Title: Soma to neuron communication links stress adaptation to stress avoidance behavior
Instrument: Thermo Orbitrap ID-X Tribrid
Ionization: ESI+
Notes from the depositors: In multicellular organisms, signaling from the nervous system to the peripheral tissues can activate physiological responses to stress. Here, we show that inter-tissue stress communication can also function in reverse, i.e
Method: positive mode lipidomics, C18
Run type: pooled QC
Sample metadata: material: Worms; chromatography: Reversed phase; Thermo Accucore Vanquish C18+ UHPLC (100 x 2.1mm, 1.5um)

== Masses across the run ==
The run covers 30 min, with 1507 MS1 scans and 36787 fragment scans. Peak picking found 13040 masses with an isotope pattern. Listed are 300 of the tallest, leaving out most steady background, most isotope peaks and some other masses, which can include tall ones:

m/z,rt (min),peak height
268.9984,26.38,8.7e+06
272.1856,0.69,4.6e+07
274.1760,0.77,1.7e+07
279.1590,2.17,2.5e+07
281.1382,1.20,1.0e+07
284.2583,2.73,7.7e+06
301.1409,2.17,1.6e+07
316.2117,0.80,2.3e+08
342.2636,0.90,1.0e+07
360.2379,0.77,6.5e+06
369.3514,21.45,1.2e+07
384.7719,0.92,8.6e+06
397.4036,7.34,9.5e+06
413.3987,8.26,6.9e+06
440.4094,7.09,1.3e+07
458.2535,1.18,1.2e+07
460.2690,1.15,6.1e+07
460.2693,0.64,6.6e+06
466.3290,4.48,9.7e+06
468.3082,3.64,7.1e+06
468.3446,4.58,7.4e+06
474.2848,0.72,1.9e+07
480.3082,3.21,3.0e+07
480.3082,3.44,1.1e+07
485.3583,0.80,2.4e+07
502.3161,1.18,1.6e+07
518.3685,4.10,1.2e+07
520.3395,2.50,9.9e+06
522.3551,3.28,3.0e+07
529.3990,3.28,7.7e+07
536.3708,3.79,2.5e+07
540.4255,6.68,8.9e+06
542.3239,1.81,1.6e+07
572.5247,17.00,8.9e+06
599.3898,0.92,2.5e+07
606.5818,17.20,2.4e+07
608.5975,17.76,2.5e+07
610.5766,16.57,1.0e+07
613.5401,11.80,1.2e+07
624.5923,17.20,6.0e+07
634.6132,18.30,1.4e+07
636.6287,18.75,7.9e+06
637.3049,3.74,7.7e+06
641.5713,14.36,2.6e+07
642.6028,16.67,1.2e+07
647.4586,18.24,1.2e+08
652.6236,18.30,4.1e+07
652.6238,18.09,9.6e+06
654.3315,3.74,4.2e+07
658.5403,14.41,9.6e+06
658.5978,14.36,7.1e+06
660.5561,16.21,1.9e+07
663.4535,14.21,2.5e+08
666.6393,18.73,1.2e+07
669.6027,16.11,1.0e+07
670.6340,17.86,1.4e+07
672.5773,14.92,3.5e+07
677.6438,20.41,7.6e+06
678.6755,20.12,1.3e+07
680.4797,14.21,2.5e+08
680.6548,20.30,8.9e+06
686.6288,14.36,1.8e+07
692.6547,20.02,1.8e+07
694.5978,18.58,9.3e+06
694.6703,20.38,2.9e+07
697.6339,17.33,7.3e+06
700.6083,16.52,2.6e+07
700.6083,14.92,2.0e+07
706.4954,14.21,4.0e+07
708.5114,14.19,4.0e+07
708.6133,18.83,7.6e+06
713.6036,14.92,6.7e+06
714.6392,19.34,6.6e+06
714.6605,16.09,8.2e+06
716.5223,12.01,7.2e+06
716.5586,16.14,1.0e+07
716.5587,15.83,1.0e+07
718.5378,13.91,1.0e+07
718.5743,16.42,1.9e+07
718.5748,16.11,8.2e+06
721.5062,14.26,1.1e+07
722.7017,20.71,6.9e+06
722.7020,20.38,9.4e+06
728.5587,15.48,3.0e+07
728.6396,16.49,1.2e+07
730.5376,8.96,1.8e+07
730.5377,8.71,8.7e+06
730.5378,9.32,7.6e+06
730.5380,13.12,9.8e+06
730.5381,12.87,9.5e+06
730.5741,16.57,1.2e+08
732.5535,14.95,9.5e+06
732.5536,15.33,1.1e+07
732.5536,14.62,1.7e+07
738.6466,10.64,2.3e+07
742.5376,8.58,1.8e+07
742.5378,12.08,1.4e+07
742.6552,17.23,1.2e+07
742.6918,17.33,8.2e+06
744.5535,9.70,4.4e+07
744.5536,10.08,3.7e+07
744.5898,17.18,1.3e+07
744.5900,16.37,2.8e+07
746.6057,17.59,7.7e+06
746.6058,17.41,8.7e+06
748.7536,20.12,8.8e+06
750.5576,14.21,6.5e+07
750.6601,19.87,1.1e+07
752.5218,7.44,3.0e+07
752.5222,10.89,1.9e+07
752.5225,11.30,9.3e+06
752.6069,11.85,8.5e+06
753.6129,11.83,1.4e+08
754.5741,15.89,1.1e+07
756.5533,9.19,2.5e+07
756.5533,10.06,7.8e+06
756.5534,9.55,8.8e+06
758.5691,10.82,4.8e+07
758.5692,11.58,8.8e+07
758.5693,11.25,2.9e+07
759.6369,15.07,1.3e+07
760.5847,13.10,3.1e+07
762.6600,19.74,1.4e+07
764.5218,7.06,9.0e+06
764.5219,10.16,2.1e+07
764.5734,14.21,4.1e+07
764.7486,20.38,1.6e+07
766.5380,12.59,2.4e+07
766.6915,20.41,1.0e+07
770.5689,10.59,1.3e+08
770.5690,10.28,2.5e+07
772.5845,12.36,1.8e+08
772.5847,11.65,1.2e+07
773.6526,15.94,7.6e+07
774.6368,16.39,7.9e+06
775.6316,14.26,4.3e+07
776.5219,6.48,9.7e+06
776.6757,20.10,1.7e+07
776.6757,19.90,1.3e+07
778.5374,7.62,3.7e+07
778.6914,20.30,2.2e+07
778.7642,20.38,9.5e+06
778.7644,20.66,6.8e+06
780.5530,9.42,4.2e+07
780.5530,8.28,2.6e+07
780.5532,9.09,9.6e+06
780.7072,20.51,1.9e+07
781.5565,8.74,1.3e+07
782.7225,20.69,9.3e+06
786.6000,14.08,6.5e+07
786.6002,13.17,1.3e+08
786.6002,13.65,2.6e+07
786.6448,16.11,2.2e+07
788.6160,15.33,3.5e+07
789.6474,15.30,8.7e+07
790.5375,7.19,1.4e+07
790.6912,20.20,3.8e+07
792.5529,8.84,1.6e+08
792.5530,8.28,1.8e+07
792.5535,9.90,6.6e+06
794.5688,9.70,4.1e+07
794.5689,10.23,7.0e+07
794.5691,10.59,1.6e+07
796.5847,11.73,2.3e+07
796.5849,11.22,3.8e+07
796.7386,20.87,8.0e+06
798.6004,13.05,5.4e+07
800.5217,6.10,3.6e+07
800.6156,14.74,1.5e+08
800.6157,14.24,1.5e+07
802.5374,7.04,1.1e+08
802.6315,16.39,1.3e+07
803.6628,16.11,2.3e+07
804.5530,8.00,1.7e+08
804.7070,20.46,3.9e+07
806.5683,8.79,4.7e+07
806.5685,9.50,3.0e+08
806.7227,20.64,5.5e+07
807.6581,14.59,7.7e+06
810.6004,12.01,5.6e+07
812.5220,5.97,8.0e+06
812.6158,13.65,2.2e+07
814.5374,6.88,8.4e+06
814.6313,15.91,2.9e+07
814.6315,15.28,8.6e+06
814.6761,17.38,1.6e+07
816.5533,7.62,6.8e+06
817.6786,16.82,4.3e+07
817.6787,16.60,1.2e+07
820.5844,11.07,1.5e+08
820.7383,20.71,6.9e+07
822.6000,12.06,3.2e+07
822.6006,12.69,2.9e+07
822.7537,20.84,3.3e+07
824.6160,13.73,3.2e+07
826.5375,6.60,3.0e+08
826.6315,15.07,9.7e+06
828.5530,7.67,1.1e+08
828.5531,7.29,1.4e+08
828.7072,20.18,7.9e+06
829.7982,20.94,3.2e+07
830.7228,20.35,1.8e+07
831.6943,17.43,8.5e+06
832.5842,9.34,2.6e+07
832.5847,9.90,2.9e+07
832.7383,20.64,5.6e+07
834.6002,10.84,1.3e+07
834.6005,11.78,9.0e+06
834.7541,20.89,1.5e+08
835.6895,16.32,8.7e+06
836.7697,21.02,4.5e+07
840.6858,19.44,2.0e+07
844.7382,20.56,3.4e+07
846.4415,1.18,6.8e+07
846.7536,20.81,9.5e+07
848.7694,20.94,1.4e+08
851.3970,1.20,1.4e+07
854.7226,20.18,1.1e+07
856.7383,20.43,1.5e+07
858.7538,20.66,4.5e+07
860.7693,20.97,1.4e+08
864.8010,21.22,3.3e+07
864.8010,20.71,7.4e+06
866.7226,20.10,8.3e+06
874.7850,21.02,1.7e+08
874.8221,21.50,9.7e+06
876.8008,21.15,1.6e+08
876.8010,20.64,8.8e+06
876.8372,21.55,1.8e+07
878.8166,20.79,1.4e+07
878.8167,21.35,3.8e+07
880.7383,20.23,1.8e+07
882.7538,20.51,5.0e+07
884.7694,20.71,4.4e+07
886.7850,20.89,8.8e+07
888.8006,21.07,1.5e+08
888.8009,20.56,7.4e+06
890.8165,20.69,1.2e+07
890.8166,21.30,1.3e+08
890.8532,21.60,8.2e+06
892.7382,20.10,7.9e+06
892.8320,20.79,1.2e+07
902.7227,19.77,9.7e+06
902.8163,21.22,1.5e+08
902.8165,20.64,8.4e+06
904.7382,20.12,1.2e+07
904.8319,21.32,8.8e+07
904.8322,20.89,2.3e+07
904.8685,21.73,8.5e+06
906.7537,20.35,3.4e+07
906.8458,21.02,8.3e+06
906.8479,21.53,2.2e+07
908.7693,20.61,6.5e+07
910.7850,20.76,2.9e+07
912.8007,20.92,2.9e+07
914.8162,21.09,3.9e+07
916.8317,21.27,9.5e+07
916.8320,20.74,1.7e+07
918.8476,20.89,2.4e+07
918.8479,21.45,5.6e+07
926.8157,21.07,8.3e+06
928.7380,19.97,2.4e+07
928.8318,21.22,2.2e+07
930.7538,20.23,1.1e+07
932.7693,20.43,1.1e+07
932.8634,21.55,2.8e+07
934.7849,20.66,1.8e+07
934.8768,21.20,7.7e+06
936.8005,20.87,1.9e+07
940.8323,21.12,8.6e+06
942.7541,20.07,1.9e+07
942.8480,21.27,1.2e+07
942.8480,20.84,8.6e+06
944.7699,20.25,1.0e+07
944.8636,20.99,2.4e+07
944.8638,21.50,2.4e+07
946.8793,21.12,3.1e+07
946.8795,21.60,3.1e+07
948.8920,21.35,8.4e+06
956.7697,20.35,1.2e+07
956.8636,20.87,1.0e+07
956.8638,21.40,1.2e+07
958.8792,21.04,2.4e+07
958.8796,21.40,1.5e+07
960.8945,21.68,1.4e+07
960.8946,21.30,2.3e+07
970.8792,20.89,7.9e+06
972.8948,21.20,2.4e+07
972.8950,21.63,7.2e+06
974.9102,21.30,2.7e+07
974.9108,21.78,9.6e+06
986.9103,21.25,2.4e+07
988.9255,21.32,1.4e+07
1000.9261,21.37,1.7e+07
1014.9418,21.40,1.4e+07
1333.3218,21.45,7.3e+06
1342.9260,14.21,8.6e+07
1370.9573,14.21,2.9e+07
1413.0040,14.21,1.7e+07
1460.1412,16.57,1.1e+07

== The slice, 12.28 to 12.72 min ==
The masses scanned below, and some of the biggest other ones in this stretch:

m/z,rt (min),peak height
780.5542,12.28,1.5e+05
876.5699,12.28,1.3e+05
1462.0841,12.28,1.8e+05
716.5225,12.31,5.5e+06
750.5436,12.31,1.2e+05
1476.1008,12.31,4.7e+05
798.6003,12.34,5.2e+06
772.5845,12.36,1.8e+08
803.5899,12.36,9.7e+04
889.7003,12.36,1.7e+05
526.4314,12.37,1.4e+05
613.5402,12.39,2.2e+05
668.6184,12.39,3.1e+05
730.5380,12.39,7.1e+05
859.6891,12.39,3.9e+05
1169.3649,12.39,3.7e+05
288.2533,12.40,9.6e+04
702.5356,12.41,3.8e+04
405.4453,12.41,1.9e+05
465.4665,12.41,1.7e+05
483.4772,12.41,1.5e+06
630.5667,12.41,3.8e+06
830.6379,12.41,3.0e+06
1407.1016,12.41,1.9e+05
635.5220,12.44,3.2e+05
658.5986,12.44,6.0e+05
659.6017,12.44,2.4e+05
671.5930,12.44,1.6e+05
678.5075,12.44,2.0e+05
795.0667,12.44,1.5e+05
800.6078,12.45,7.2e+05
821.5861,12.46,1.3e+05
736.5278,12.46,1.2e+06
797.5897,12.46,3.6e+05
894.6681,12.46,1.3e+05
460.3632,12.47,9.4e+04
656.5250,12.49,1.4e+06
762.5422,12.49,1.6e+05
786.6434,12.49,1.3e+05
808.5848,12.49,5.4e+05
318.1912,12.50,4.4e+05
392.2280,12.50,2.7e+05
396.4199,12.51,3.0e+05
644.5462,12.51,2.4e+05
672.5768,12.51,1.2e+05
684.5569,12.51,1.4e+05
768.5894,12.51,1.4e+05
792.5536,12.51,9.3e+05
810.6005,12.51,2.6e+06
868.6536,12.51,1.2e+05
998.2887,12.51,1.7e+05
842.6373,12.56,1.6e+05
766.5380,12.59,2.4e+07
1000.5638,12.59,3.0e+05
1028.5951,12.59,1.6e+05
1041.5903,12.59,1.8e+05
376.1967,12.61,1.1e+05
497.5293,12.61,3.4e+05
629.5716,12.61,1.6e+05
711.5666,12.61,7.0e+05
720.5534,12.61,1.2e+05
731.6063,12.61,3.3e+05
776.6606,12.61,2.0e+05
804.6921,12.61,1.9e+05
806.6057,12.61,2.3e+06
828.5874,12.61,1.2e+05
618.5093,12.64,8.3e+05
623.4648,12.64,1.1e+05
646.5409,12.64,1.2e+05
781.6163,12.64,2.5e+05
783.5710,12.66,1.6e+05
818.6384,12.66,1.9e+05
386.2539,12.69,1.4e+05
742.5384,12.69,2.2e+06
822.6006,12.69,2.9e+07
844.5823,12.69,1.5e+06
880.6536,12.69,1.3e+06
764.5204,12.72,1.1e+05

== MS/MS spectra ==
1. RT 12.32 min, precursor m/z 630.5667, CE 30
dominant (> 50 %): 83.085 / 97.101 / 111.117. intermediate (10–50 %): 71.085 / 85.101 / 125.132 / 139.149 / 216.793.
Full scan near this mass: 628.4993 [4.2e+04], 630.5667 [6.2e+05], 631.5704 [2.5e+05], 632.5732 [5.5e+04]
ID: C37H76NO6+; most likely C37H72O6 as [M+NH4]+. No structure assigned.
Peaks: 139.149 C10H19+; 125.132 C9H17+; 111.117 C8H15+; 97.101 C7H13+; 85.101 C6H13+; 83.085 C6H11+; 71.085 C5H11+
Candidates for C37H72O6 [M+NH4]+, with the chance of each: 18% CC(CCCCCCCCCCCCCCCCCCCCCCCCCCCCC(=O)O)OC1OC(C)C(O)CC1O; 82% something else

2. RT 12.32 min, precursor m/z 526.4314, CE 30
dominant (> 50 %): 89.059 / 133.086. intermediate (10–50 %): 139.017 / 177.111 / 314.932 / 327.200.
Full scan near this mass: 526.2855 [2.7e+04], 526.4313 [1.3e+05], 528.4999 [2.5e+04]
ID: C27H60NO8+; most likely C27H56O8 as [M+NH4]+. No structure assigned. Class: Organooxygen compounds.
Peaks: 327.200 C14H31O8+
Candidates for C27H56O8 [M+NH4]+, with the chance of each: 19% CCCCCCCCCCCCCOCCOCCOCCOCCOCCOCCOCCO; 10% CCCCCCCCCCCC(C)OCCOCCOCCOCCOCCOCCOCCO (in silico); 71% something else

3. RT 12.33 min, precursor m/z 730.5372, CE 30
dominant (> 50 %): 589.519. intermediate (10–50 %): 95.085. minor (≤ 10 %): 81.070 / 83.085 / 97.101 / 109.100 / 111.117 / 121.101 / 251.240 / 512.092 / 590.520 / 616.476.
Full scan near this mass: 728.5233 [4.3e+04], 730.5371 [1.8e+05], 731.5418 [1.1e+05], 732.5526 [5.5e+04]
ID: Lipid: PE 35:2 (C40H76NO8P, [M+H]+).
Peaks: 589.519 C38H69O4+; 121.101 C9H13+; 111.117 C8H15+; 109.100 C8H13+; 97.101 C7H13+; 95.085 C7H11+; 83.085 C6H11+; 81.070 C6H9+

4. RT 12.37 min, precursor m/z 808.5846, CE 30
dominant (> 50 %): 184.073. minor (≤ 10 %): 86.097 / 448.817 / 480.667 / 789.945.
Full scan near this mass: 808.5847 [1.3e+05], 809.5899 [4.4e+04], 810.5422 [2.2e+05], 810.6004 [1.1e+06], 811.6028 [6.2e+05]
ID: Fragments are those of a phosphatidylcholine. Mass fits PC 38:5, C46H82NO8P, as [M+H]+.
Peaks: 184.073 C5H15NO4P+; 86.097 C5H12N+

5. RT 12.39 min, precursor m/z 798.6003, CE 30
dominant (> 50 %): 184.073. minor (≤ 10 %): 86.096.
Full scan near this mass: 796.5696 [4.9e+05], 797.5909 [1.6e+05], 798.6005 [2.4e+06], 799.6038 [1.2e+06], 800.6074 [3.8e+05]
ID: Ion formula probably C45H85NO8P+.
Peaks: 184.073 C5H15NO4P+

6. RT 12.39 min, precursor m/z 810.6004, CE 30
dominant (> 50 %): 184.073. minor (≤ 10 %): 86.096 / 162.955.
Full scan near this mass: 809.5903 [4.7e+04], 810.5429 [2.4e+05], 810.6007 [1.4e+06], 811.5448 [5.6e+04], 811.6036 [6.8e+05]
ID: PC 38:4, C46H84NO8P, [M+H]+; phosphatidylcholine by its class-specific fragments.
Peaks: 184.073 C5H15NO4P+

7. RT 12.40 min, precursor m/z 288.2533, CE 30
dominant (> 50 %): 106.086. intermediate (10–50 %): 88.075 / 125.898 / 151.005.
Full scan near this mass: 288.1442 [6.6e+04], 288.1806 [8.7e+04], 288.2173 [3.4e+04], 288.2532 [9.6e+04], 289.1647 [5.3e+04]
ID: C16H34NO3+; most likely C16H33NO3 as [M+H]+. No structure assigned.
Peaks: 106.086 C4H12NO2+; 88.075 C4H10NO+
Candidates for C16H33NO3 [M+H]+, with the chance of each: 32% Lauryl diethanolamide, CCCCCCCCCCCC(=O)N(CCO)CCO; 68% something else

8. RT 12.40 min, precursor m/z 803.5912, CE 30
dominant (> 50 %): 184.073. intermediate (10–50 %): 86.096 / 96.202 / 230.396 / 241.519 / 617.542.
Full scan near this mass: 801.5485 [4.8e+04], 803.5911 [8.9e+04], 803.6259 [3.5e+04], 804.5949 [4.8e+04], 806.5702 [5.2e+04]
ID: Ion formula probably C43H84N2O9P+.
Peaks: 184.073 C5H15NO4P+; 86.096 C5H12N+

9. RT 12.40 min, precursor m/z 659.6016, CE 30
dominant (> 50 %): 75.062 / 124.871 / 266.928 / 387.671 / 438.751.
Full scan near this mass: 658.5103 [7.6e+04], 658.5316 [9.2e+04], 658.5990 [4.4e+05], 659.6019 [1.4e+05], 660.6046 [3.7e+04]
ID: Likely inorganic or metal-containing ion.

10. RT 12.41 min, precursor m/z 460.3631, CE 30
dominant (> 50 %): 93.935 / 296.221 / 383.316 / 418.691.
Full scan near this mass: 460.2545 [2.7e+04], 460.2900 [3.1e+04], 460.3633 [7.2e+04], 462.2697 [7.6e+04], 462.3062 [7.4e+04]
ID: Ion formula probably C25H50NO6+.

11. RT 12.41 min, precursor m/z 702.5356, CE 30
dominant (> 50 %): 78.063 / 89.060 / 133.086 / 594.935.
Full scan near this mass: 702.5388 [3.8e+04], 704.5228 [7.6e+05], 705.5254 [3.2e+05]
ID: C35H76NO12+; most likely C35H72O12 as [M+NH4]+. No structure assigned.
Peaks: 133.086 C6H13O3+; 89.060 C4H9O2+

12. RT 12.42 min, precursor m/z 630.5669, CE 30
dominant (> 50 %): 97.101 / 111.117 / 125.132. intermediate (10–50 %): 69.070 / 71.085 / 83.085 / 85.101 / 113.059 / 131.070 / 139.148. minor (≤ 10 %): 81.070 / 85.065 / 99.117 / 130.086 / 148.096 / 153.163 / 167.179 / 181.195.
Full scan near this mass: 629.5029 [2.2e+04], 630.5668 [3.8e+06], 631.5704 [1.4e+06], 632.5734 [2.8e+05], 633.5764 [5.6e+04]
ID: The ion is C37H76NO6+.
Peaks: 181.195 C13H25+; 167.179 C12H23+; 153.163 C11H21+; 139.148 C10H19+; 131.070 C6H11O3+; 125.132 C9H17+; 113.059 C6H9O2+; 111.117 C8H15+; 99.117 C7H15+; 97.101 C7H13+; 85.101 C6H13+; 85.065 C5H9O+; 83.085 C6H11+; 81.070 C6H9+; 71.085 C5H11+; 69.070 C5H9+

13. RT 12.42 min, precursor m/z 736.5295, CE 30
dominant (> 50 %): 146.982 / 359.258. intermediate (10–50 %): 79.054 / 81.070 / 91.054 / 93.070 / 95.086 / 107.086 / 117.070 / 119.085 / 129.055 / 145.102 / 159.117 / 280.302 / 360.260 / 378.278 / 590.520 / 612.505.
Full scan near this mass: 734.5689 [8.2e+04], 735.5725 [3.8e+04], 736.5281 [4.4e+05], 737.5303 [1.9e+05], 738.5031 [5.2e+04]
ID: Ion formula probably C42H75NO7P+.
Peaks: 378.278 C26H36NO+; 359.258 C23H35O3+; 159.117 C12H15+; 145.102 C11H13+; 129.055 C6H9O3+; 119.085 C9H11+; 117.070 C9H9+; 107.086 C8H11+; 95.086 C7H11+; 93.070 C7H9+; 91.054 C7H7+; 81.070 C6H9+; 79.054 C6H7+

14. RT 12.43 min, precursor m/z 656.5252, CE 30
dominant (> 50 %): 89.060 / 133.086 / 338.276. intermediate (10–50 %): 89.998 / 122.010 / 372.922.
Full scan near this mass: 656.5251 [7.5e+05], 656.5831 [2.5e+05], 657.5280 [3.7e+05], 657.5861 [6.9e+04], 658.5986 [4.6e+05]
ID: The ion is C41H70NO5+. Class: Glycerolipids. This scan alone may not settle the call.

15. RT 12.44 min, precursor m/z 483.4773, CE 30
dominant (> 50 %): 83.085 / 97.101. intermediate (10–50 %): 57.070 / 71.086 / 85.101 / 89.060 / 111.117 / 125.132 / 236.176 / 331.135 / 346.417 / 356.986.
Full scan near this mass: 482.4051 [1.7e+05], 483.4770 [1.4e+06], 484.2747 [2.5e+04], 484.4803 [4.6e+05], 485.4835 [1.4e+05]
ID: C31H63O3+; most likely C31H62O3 as [M+H]+. No structure assigned. Class: Fatty Acyls.
Peaks: 125.132 C9H17+; 111.117 C8H15+; 97.101 C7H13+; 85.101 C6H13+; 83.085 C6H11+; 71.086 C5H11+; 57.070 C4H9+
Candidates for C31H62O3 [M+H]+, with the chance of each: 14% CC(=O)OCCCCCCCCCCCCCCCCCCCCCCCCCCCCCO (in silico); 4% 3-hydroxy-2,4-dimethylheptacosyl acetate, CCCCCCCCCCCCCCCCCCCCCCCC(C)C(O)C(C)COC(C)=O; 82% something else

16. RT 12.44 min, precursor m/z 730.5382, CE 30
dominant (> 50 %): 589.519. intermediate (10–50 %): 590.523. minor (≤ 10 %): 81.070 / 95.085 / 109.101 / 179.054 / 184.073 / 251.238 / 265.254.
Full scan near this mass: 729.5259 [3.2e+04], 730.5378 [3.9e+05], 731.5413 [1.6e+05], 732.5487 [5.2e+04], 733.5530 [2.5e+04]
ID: The ion is C40H77NO8P+. Class: Glycerophospholipids.
Peaks: 589.519 C38H69O4+; 184.073 C5H15NO4P+; 109.101 C8H13+; 95.085 C7H11+; 81.070 C6H9+

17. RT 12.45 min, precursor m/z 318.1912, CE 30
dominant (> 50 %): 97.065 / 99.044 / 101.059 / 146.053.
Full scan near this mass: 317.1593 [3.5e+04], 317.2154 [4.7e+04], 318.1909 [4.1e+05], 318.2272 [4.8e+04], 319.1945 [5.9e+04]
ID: Ion formula probably C15H28NO6+. This scan alone may not settle the call.
Peaks: 101.059 C5H9O2+; 99.044 C5H7O2+; 97.065 C6H9O+

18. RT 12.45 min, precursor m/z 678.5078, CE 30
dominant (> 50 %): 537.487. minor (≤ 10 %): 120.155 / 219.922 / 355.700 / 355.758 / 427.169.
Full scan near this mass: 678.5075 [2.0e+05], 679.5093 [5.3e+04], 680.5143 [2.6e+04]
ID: Ion formula probably C41H69NNaO5+. Another ion of the same compound would help confirm this.
Peaks: 537.487 C34H65O4+

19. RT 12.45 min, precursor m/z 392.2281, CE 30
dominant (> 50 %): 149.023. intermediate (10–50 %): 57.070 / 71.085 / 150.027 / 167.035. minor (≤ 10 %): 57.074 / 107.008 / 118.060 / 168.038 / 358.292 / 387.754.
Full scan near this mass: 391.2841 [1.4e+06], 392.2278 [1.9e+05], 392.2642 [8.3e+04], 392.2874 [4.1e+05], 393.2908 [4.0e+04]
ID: Ion formula probably C18H34NO8+. This spectrum alone may not be enough to confirm it. The spectrum may be mixed.
Peaks: 149.023 C8H5O3+; 71.085 C5H11+; 57.070 C4H9+

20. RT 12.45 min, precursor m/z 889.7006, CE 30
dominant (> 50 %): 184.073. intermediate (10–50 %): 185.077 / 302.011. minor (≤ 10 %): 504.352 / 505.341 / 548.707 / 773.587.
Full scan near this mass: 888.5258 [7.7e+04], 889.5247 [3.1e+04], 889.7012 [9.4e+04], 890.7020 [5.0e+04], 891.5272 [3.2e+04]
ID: A weak lead: PS O-43:2, C49H94NO9P, [M+NH4]+. This scan alone may not settle the call.
Peaks: 184.073 C5H15NO4P+

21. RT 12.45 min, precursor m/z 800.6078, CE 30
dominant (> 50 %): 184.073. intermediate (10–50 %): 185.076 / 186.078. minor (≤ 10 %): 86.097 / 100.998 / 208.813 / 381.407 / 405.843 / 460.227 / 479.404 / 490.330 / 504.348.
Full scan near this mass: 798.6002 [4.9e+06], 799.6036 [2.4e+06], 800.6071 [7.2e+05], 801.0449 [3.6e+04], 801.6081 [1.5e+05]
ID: Ion formula probably C45H85NO8P+.

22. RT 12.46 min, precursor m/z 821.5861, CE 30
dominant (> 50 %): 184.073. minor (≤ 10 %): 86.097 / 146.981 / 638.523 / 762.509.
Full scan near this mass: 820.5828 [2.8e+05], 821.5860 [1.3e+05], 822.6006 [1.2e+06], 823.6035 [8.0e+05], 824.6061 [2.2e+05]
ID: Ion formula probably C47H83NO8P+.

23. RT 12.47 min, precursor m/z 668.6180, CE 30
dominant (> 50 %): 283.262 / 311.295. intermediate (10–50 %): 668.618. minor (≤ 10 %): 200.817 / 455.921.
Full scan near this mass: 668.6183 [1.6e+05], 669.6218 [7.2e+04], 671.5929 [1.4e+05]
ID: The ion is C41H82NO5+.
Peaks: 668.618 precursor; 283.262 C18H35O2+

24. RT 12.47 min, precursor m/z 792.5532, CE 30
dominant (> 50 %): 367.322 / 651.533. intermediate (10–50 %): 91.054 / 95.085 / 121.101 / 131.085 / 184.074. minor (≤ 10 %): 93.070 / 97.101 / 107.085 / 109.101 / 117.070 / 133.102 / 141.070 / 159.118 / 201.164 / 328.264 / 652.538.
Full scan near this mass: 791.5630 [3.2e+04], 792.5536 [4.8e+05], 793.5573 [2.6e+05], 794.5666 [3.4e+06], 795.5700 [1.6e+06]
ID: The ion is C45H79NO8P+. Class: Glycerophospholipids.
Peaks: 651.533 C43H71O4+; 367.322 C26H41N+•; 201.164 C15H21+; 184.074 C5H15NO4P+; 141.070 C11H9+; 133.102 C10H13+; 131.085 C10H11+; 121.101 C9H13+; 117.070 C9H9+; 109.101 C8H13+; 107.085 C8H11+; 97.101 C7H13+; 95.085 C7H11+; 93.070 C7H9+; 91.054 C7H7+

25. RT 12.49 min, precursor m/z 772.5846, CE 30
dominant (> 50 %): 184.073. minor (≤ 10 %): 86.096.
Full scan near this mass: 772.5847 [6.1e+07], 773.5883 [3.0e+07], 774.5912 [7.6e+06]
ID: C43H83NO8P+; most likely C43H82NO8P as [M+H]+. No structure assigned. Class: Glycerophospholipids.
Peaks: 184.073 C5H15NO4P+

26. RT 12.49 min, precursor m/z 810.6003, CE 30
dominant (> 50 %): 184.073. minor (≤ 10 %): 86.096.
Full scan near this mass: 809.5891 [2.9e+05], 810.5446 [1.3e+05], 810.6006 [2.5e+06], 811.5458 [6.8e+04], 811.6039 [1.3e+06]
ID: C46H85NO8P+; most likely C46H84NO8P as [M+H]+. No structure assigned. Class: Glycerophospholipids.
Peaks: 184.073 C5H15NO4P+

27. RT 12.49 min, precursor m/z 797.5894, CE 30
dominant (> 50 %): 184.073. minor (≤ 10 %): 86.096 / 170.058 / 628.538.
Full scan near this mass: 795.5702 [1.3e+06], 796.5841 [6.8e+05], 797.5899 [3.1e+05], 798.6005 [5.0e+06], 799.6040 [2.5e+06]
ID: Ion formula probably C45H83NO8P+.

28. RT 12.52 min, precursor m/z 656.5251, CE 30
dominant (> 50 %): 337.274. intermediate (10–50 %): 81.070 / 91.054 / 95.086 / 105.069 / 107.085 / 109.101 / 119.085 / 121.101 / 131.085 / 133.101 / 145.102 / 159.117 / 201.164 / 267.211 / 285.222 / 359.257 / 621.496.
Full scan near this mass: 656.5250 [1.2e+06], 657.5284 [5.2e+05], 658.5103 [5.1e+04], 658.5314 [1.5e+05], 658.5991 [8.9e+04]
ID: Level 3: C41H66O5 | [M+NH4]+ | DG 18:2_20:5 or isomer. Chain lengths come from the fragments; sn-positions and double-bond positions are open. Compound class: diacylglycerol.
Peaks: 359.257 C23H35O3+; 337.274 C21H37O3+; 267.211 C20H27+; 201.164 C15H21+; 159.117 C12H15+; 145.102 C11H13+; 133.101 C10H13+; 131.085 C10H11+; 121.101 C9H13+; 119.085 C9H11+; 109.101 C8H13+; 107.085 C8H11+; 105.069 C8H9+; 95.086 C7H11+; 91.054 C7H7+

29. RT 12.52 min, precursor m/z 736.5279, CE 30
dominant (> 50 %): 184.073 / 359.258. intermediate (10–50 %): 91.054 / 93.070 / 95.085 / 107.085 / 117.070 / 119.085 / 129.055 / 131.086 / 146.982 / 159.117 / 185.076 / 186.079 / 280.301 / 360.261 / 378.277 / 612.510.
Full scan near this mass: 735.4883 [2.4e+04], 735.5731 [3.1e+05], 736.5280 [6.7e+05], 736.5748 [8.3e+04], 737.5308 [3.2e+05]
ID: The ion is C42H75NO7P+. Class: Glycerophospholipids.
Peaks: 612.510 C36H71NO4P+; 378.277 C26H36NO+; 359.258 C23H35O3+; 184.073 C5H15NO4P+; 159.117 C12H15+; 131.086 C10H11+; 129.055 C6H9O3+; 119.085 C9H11+; 117.070 C9H9+; 107.085 C8H11+; 95.085 C7H11+; 93.070 C7H9+; 91.054 C7H7+

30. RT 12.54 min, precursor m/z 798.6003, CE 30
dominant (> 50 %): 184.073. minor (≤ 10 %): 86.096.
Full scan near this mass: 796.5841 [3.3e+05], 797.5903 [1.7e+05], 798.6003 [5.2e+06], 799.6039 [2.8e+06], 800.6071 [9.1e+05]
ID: Ion formula probably C45H85NO8P+.
Peaks: 184.073 C5H15NO4P+

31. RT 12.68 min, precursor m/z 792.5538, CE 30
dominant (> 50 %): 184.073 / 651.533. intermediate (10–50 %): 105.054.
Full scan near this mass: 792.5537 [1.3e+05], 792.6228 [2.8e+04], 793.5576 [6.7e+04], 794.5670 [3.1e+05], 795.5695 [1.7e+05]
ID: The ion is C45H79NO8P+. Class: Glycerophospholipids.
Peaks: 651.533 C43H71O4+; 184.073 C5H15NO4P+; 105.054 C4H9O3+

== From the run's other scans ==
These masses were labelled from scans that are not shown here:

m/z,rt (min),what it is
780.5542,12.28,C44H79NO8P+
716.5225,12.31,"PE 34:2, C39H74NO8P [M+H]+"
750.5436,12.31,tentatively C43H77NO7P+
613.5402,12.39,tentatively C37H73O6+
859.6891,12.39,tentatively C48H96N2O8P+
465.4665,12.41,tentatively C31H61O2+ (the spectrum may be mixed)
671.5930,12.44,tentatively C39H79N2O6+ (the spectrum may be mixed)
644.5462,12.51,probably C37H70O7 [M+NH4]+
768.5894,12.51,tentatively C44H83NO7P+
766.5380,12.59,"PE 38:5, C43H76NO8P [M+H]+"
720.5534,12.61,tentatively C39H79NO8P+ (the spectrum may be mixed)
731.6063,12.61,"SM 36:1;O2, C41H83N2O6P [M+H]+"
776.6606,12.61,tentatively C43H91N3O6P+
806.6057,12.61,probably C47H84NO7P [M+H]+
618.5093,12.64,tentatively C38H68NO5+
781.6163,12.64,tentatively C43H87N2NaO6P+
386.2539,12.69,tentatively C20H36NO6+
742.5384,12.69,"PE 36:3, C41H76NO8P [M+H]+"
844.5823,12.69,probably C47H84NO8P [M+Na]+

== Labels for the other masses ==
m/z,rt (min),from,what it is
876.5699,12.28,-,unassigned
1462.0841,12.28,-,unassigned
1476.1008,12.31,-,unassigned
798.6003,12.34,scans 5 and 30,tentatively C45H85NO8P+
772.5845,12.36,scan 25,probably C43H82NO8P [M+H]+
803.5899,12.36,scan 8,tentatively C43H84N2O9P+
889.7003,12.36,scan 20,"tentatively PS O-43:2, C49H94NO9P [M+NH4]+"
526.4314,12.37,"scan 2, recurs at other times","probably C27H56O8 [M+NH4]+ (perhaps background, or a peak's tail)"
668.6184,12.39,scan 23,C41H82NO5+
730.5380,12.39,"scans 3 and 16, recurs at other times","PE 35:2, C40H76NO8P [M+H]+ (perhaps background, or a peak's tail)"
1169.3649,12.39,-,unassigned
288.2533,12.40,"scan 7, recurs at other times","probably C16H33NO3 [M+H]+ (perhaps background, or a peak's tail)"
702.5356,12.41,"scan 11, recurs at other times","probably C35H72O12 [M+NH4]+ (perhaps background, or a peak's tail)"
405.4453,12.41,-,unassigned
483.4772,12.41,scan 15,probably C31H62O3 [M+H]+
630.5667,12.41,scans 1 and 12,probably C37H72O6 [M+NH4]+
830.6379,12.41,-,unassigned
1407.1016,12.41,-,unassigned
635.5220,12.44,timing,probably [M+Na]+ of the molecule that gives 630.5667 (C37H72O6)
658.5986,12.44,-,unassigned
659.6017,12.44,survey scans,probably an isotope peak of 658.5986
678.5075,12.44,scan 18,tentatively C41H69NNaO5+
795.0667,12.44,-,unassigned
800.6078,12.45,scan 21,perhaps an isotope peak of C45H85NO8P+
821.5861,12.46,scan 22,perhaps an isotope peak of C47H83NO8P+
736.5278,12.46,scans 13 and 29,tentatively C42H75NO7P+
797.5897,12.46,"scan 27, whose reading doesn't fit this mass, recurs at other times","unassigned (perhaps background, or a peak's tail)"
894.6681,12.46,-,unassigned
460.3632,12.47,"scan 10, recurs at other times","tentatively C25H50NO6+ (perhaps background, or a peak's tail)"
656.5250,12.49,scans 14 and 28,"tentatively DG 18:2_20:5 or an isomer, C41H66O5 [M+NH4]+"
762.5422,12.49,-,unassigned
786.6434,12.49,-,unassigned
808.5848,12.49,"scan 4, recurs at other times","PC 38:5, C46H82NO8P [M+H]+ (perhaps background, or a peak's tail)"
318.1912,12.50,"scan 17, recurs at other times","tentatively C15H28NO6+ (perhaps background, or a peak's tail)"
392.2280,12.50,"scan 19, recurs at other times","tentatively C18H34NO8+ (the spectrum may be mixed) (perhaps background, or a peak's tail)"
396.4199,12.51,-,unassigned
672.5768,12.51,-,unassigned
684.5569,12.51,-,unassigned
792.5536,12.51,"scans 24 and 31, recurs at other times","C45H79NO8P+ (perhaps background, or a peak's tail)"
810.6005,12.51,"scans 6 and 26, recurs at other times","PC 38:4, C46H84NO8P [M+H]+ (perhaps background, or a peak's tail)"
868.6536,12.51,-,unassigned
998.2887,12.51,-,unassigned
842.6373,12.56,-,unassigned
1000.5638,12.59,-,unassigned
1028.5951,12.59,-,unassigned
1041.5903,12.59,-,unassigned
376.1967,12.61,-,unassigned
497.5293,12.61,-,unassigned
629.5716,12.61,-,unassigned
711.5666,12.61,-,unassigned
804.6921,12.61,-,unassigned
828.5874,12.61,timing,probably [M+Na]+ of the molecule that gives 806.6057 (C47H84NO7P)
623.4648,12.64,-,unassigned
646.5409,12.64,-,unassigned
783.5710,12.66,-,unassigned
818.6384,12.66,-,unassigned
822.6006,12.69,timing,probably [M+H]+ of the molecule that gives 844.5823 (C47H84NO8P)
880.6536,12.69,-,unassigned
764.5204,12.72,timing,probably [M+Na]+ of the molecule that gives 742.5384 (PE 36:3)

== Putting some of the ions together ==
- At 12.41 min, 2 masses probably come from one molecule, C37H72O6: 630.5667 [M+NH4]+ and 635.5220 [M+Na]+.
- At 12.61 min, 2 masses probably come from one molecule, C47H84NO7P: 806.6057 [M+H]+ and 828.5874 [M+Na]+.
- At 12.69 min, 2 masses probably come from one molecule, PE 36:3 (C41H76NO8P): 742.5384 [M+H]+ and 764.5204 [M+Na]+.
- At 12.69 min, 2 masses probably come from one molecule, C47H84NO8P: 844.5823 [M+Na]+ and 822.6006 [M+H]+.